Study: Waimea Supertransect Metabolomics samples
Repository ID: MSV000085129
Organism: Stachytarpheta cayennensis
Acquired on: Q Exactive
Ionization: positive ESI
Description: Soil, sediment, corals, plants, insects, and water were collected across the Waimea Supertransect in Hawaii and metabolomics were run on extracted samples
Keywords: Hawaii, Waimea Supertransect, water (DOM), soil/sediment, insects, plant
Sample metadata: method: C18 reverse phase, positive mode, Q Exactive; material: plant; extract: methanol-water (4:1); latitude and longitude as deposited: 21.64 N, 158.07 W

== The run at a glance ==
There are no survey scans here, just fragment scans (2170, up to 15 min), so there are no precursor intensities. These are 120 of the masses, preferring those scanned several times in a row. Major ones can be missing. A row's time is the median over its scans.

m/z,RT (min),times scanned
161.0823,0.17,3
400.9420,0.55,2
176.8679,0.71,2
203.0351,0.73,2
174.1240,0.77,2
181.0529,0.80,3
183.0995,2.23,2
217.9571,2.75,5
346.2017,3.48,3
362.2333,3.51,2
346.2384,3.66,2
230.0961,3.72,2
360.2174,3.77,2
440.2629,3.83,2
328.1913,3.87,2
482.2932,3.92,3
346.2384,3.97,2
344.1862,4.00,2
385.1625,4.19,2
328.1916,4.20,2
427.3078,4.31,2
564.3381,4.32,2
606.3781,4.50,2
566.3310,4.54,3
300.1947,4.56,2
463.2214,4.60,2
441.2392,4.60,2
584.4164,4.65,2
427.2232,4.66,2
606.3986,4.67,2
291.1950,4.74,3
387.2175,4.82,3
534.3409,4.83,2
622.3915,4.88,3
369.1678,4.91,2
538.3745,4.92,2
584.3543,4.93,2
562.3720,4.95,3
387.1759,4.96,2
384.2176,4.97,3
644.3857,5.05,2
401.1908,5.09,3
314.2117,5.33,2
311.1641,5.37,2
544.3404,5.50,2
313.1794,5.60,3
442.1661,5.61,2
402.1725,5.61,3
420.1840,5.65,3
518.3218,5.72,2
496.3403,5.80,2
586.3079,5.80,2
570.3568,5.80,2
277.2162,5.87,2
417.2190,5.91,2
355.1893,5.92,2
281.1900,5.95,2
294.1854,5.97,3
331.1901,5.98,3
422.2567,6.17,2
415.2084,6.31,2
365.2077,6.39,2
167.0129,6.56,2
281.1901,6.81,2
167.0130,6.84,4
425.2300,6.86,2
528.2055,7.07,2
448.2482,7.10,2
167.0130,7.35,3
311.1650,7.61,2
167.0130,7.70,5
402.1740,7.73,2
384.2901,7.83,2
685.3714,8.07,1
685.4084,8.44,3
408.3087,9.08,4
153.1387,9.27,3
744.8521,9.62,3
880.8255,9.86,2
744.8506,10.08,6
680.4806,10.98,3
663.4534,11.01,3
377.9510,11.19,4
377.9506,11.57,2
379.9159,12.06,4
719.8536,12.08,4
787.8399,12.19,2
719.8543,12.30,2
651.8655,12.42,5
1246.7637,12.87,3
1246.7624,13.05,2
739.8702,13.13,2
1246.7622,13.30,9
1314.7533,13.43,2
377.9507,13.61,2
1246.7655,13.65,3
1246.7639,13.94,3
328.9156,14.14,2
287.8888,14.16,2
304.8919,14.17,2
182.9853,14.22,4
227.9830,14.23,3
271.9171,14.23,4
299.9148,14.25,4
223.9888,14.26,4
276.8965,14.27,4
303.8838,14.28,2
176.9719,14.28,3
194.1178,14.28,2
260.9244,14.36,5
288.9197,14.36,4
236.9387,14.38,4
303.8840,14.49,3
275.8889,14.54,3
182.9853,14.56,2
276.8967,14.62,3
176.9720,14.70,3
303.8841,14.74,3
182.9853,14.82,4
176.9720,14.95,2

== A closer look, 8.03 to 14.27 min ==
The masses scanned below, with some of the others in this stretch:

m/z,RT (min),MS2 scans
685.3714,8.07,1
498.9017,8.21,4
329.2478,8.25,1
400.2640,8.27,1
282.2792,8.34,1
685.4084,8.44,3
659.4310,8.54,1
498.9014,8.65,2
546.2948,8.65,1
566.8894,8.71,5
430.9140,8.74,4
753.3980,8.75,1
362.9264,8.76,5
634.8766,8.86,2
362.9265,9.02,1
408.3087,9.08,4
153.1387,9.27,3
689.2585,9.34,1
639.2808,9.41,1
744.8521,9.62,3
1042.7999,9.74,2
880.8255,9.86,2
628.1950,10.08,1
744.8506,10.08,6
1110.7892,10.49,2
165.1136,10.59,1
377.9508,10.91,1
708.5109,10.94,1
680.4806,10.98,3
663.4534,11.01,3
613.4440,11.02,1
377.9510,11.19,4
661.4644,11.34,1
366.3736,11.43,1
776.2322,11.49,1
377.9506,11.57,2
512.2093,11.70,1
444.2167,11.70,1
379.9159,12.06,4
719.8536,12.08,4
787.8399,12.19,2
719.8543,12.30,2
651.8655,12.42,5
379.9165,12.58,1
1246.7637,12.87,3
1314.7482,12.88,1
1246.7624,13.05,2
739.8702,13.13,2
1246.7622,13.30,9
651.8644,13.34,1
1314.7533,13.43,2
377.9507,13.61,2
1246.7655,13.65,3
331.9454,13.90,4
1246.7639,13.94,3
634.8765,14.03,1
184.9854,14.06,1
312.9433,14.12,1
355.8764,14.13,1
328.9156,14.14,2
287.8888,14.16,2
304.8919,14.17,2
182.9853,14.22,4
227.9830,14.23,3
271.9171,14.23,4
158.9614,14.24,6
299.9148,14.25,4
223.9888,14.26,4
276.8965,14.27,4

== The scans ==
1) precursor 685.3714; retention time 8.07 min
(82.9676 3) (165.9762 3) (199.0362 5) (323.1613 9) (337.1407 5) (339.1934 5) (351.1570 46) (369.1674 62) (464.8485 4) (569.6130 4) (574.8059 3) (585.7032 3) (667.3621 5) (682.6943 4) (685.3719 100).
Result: Ion formula probably C40H54NaO8+. (p = 0.78).
Peaks:
685.3719 precursor
667.3621 C40H52NaO7+ loss of H2O
369.1674 C20H26NaO5+
351.1570 C20H24NaO4+
339.1934 C20H28NaO3+
337.1407 C19H22NaO4+
323.1613 C19H24NaO3+
199.0362 C10H8NaO3+

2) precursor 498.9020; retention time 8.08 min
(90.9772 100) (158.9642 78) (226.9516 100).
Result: Reads as salt cluster ion. (p = 0.96)

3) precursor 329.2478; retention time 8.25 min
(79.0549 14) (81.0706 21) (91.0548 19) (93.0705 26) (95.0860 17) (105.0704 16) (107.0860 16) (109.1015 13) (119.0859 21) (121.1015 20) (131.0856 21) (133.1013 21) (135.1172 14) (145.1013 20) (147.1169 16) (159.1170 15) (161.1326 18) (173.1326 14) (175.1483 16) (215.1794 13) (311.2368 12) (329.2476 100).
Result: Ion formula C22H33O2+; adduct and structure open. (p = 1.00).
Peaks:
329.2476 precursor
311.2368 C22H31O+ loss of H2O
215.1794 C16H23+
175.1483 C13H19+
173.1326 C13H17+
161.1326 C12H17+
159.1170 C12H15+
147.1169 C11H15+
145.1013 C11H13+
135.1172 C10H15+
133.1013 C10H13+
131.0856 C10H11+
121.1015 C9H13+
119.0859 C9H11+
109.1015 C8H13+
107.0860 C8H11+
105.0704 C8H9+
95.0860 C7H11+
93.0705 C7H9+
91.0548 C7H7+
81.0706 C6H9+
79.0549 C6H7+

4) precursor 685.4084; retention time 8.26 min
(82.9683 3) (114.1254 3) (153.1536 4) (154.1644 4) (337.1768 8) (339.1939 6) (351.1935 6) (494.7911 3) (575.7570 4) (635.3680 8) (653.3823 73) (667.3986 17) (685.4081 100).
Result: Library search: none. No formula scored well. Mass differences fit H2O to 667.3986, CH4O to 653.3823.

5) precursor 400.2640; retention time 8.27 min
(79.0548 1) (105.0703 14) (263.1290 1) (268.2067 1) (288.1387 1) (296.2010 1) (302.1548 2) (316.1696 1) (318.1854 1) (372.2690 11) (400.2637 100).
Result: C28H34NO+ fits the precursor's mass; [M+H]+ of C28H33NO. Structure not assigned.
Peaks:
400.2637 precursor
372.2690 C27H34N+ loss of CO
318.1854 C22H24NO+ loss of C6H10
316.1696 C22H22NO+ loss of C6H12
302.1548 C21H20NO+ loss of C7H14
296.2010 C20H26NO+
288.1387 C20H18NO+
268.2067 C19H26N+
105.0703 C8H9+
79.0548 C6H7+

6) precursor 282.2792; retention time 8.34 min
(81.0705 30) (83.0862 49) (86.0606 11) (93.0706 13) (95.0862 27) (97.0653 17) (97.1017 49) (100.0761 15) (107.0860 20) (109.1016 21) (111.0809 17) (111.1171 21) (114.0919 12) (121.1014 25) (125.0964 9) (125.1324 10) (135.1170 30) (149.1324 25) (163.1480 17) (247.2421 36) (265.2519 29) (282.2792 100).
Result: Tentatively the lipid FA 18:1 amide (C18H35NO, [M+H]+). (p = 0.52).
Peaks:
282.2792 precursor
247.2421 C18H31+ loss of H2O + NH3
149.1324 C11H17+
135.1170 C10H15+
125.1324 C9H17+
125.0964 C8H13O+
121.1014 C9H13+
114.0919 C6H12NO+
111.1171 C8H15+
111.0809 C7H11O+
109.1016 C8H13+
107.0860 C8H11+
100.0761 C5H10NO+
97.1017 C7H13+
97.0653 C6H9O+
95.0862 C7H11+
93.0706 C7H9+
86.0606 C4H8NO+
83.0862 C6H11+
81.0705 C6H9+

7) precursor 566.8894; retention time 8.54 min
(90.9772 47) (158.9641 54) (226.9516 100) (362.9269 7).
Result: Reads as salt cluster ion. (p = 0.80)

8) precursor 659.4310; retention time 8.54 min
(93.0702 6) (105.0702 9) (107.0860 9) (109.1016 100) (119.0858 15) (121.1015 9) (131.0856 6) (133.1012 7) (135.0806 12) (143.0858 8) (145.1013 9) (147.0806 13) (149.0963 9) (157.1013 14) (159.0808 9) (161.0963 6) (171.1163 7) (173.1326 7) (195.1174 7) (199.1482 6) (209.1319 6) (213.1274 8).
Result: [M+H]+, C42H58O6, CC(=O)OC1CC(C)(C)C(=C=CC(C)=CC=CC(C)=CC=CC=C(C)C=CC=C(C)C(=O)CC23OC2(C)CC(O)CC3(C)C)C(C)(O)C1, Fucoxanthin [level 2].
Peaks:
213.1274 C15H17O+
199.1482 C15H19+
195.1174 C15H15+
173.1326 C13H17+
161.0963 C11H13O+
159.0808 C11H11O+
157.1013 C12H13+
149.0963 C10H13O+
147.0806 C10H11O+
145.1013 C11H13+
143.0858 C11H11+
135.0806 C9H11O+
133.1012 C10H13+
131.0856 C10H11+
121.1015 C9H13+
119.0858 C9H11+
109.1016 C8H13+
107.0860 C8H11+
105.0702 C8H9+
93.0702 C7H9+

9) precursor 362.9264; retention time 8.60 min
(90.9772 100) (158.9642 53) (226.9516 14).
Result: Reads as salt cluster ion. (p = 0.94)

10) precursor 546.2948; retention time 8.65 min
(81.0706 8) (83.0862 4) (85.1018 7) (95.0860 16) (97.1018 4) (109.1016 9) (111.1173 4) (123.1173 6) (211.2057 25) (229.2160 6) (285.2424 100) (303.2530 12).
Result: Tentatively the lipid SQMG 14:0 (C23H44O11S, [M+NH4]+). (p = 0.67).
Peaks:
303.2530 C17H35O4+
285.2424 C17H33O3+
229.2160 C14H29O2+
211.2057 C14H27O+
123.1173 C9H15+
111.1173 C8H15+
109.1016 C8H13+
97.1018 C7H13+
95.0860 C7H11+
85.1018 C6H13+
83.0862 C6H11+
81.0706 C6H9+

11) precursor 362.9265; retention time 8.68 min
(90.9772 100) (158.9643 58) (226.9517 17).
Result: Reads as salt cluster ion. (p = 0.94)

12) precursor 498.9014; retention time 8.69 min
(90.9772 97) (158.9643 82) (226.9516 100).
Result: Reads as salt cluster ion. (p = 0.96)

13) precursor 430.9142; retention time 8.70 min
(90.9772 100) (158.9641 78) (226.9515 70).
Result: Reads as salt cluster ion. (p = 0.84)

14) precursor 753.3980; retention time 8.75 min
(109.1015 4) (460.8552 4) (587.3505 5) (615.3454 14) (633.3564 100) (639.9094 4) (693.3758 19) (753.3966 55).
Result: Ion formula probably C44H58NaO9+. (p = 0.65).
Peaks:
753.3966 precursor
693.3758 C42H54NaO7+ loss of C2H4O2
633.3564 C40H50NaO5+
615.3454 C40H48NaO4+
587.3505 C39H48NaO3+
109.1015 C8H13+

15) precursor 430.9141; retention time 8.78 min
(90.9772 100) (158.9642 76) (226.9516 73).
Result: Reads as salt cluster ion. (p = 0.84)

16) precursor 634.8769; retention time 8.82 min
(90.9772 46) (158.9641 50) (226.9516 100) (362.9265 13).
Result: Reads as salt cluster ion. (p = 0.80)

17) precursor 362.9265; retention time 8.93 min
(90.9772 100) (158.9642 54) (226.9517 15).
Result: Reads as salt cluster ion. (p = 0.94)

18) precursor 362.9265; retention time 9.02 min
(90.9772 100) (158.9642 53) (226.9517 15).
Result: Reads as salt cluster ion. (p = 0.94)

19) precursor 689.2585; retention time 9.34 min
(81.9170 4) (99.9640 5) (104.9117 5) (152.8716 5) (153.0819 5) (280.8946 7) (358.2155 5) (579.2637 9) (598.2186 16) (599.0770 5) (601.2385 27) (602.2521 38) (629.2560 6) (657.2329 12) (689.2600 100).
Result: Ion C37H38N4NaO8+, likely [M+Na]+ of C37H38N4O8; structure open. This ion alone may not settle the call. (p = 0.90).
Peaks:
689.2600 precursor
657.2329 C36H34N4NaO7+ loss of CH4O
579.2637 C34H35N4O5+
358.2155 C23H29NNaO+

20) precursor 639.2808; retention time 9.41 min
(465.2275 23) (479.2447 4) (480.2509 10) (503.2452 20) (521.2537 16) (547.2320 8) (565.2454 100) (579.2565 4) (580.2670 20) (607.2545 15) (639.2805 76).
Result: Ion formula probably C36H39N4O7+. (p = 0.61).
Peaks:
639.2805 precursor
607.2545 C35H35N4O6+ loss of CH4O
565.2454 C33H33N4O5+ loss of C3H6O2
480.2509 C27H34N3O5+
465.2275 C28H33O6+

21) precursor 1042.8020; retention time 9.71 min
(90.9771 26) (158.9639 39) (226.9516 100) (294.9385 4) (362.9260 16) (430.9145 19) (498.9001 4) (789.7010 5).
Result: Reads as salt cluster ion. (p = 0.90)

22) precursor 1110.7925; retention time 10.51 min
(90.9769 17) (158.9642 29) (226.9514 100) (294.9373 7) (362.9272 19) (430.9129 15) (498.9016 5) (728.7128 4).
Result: Reads as salt cluster ion. (p = 0.89)

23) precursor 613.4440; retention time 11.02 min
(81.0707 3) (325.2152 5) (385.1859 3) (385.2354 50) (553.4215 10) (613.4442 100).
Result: Ion formula probably C36H62NaO6+. (p = 0.88).
Chance of each structure for C36H62O6 [M+Na]+:
0.11 [4-(acetyloxymethyl)-2,3-didodecoxyphenyl]methyl acetate, CCCCCCCCCCCCOc1c(COC(C)=O)ccc(COC(C)=O)c1OCCCCCCCCCCCC
0.89 other
Peaks:
613.4442 precursor
385.2354 C22H34NaO4+
325.2152 C20H30NaO2+
81.0707 C6H9+

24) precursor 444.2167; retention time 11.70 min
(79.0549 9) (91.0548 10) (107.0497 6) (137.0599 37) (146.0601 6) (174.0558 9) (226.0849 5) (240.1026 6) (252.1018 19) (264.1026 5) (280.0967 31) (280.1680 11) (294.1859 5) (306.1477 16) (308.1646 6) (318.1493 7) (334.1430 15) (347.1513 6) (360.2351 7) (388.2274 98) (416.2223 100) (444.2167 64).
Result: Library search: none. Formula candidates: C20H34N3O6S+ 0.41. Mass differences fit CO to 416.2223. Small ions: 107.0497 C7H7O+, 91.0548 C7H7+, 79.0549 C6H7+.

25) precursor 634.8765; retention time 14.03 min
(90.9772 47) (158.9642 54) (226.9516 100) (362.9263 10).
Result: Reads as salt cluster ion. (p = 0.80)

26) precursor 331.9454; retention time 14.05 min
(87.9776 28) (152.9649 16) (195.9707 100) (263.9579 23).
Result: Reads as inorganic or metal-containing ion. (p = 0.80)

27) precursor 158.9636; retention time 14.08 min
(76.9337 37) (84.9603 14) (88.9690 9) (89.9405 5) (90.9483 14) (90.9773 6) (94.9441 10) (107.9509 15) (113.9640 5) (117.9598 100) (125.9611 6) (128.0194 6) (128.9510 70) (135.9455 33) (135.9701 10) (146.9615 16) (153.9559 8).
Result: Reads as salt cluster ion. (p = 0.80)

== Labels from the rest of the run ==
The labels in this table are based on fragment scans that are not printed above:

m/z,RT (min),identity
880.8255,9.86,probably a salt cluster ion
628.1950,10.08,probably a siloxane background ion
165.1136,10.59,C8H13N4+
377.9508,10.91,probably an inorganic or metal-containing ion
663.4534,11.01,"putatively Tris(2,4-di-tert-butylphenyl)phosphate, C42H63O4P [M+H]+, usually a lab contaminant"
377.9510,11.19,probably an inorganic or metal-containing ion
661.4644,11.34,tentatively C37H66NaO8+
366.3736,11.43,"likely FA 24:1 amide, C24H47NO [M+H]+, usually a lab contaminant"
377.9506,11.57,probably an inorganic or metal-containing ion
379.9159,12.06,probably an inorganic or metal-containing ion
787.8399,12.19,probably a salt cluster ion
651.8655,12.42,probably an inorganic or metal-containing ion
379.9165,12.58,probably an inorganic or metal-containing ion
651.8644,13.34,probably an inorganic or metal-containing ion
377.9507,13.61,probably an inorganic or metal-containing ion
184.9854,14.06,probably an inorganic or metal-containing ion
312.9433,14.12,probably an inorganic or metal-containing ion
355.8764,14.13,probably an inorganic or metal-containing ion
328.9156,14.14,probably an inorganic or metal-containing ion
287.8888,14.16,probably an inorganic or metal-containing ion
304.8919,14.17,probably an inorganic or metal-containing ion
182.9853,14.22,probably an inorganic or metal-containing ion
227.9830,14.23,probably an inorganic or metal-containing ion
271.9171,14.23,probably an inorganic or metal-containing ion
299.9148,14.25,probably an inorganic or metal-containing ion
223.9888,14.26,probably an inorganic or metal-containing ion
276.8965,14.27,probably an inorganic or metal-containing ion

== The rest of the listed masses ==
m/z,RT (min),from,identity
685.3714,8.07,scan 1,tentatively C40H54NaO8+
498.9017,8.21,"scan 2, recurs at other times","probably a salt cluster ion (perhaps background, or a peak's tail)"
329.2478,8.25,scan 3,C22H33O2+
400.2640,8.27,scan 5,probably C28H33NO [M+H]+
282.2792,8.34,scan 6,"tentatively FA 18:1 amide, C18H35NO [M+H]+, usually a lab contaminant"
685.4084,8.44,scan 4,unknown
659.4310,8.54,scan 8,"putatively Fucoxanthin, C42H58O6 [M+H]+"
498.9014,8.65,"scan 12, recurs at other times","probably a salt cluster ion (perhaps background, or a peak's tail)"
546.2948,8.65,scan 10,"tentatively SQMG 14:0, C23H44O11S [M+NH4]+"
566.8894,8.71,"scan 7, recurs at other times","probably a salt cluster ion (perhaps background, or a peak's tail)"
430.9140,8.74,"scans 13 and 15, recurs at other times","probably a salt cluster ion (perhaps background, or a peak's tail)"
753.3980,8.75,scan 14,tentatively C44H58NaO9+
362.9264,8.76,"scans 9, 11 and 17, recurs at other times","probably a salt cluster ion (perhaps background, or a peak's tail)"
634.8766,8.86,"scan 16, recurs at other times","probably a salt cluster ion (perhaps background, or a peak's tail)"
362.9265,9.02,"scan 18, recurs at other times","probably a salt cluster ion (perhaps background, or a peak's tail)"
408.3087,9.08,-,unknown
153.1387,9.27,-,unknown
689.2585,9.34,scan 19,probably C37H38N4O8 [M+Na]+
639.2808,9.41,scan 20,tentatively C36H39N4O7+
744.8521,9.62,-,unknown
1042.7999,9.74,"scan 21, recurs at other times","probably a salt cluster ion (perhaps background, or a peak's tail)"
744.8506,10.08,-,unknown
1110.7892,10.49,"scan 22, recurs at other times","probably a salt cluster ion (perhaps background, or a peak's tail)"
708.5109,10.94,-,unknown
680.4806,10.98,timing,"probably [M+NH4]+ of the molecule that gives 663.4534 (putatively Tris(2,4-di-tert-butylphenyl)phosphate), usually a lab contaminant"
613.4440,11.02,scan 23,tentatively C36H62NaO6+
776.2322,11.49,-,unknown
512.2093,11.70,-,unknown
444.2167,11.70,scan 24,unknown
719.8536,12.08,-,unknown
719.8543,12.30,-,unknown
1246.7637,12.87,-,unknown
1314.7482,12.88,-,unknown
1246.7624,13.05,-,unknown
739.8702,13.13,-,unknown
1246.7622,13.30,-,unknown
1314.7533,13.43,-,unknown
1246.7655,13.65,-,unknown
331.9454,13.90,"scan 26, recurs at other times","probably an inorganic or metal-containing ion (perhaps background, or a peak's tail)"
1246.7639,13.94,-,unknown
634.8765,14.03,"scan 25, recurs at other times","probably a salt cluster ion (perhaps background, or a peak's tail)"
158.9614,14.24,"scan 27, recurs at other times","probably a salt cluster ion (perhaps background, or a peak's tail)"

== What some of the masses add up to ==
- At 11.01 min, 2 masses probably come from one molecule, putatively Tris(2,4-di-tert-butylphenyl)phosphate (C42H63O4P), usually a lab contaminant: 663.4534 [M+H]+ and 680.4806 [M+NH4]+.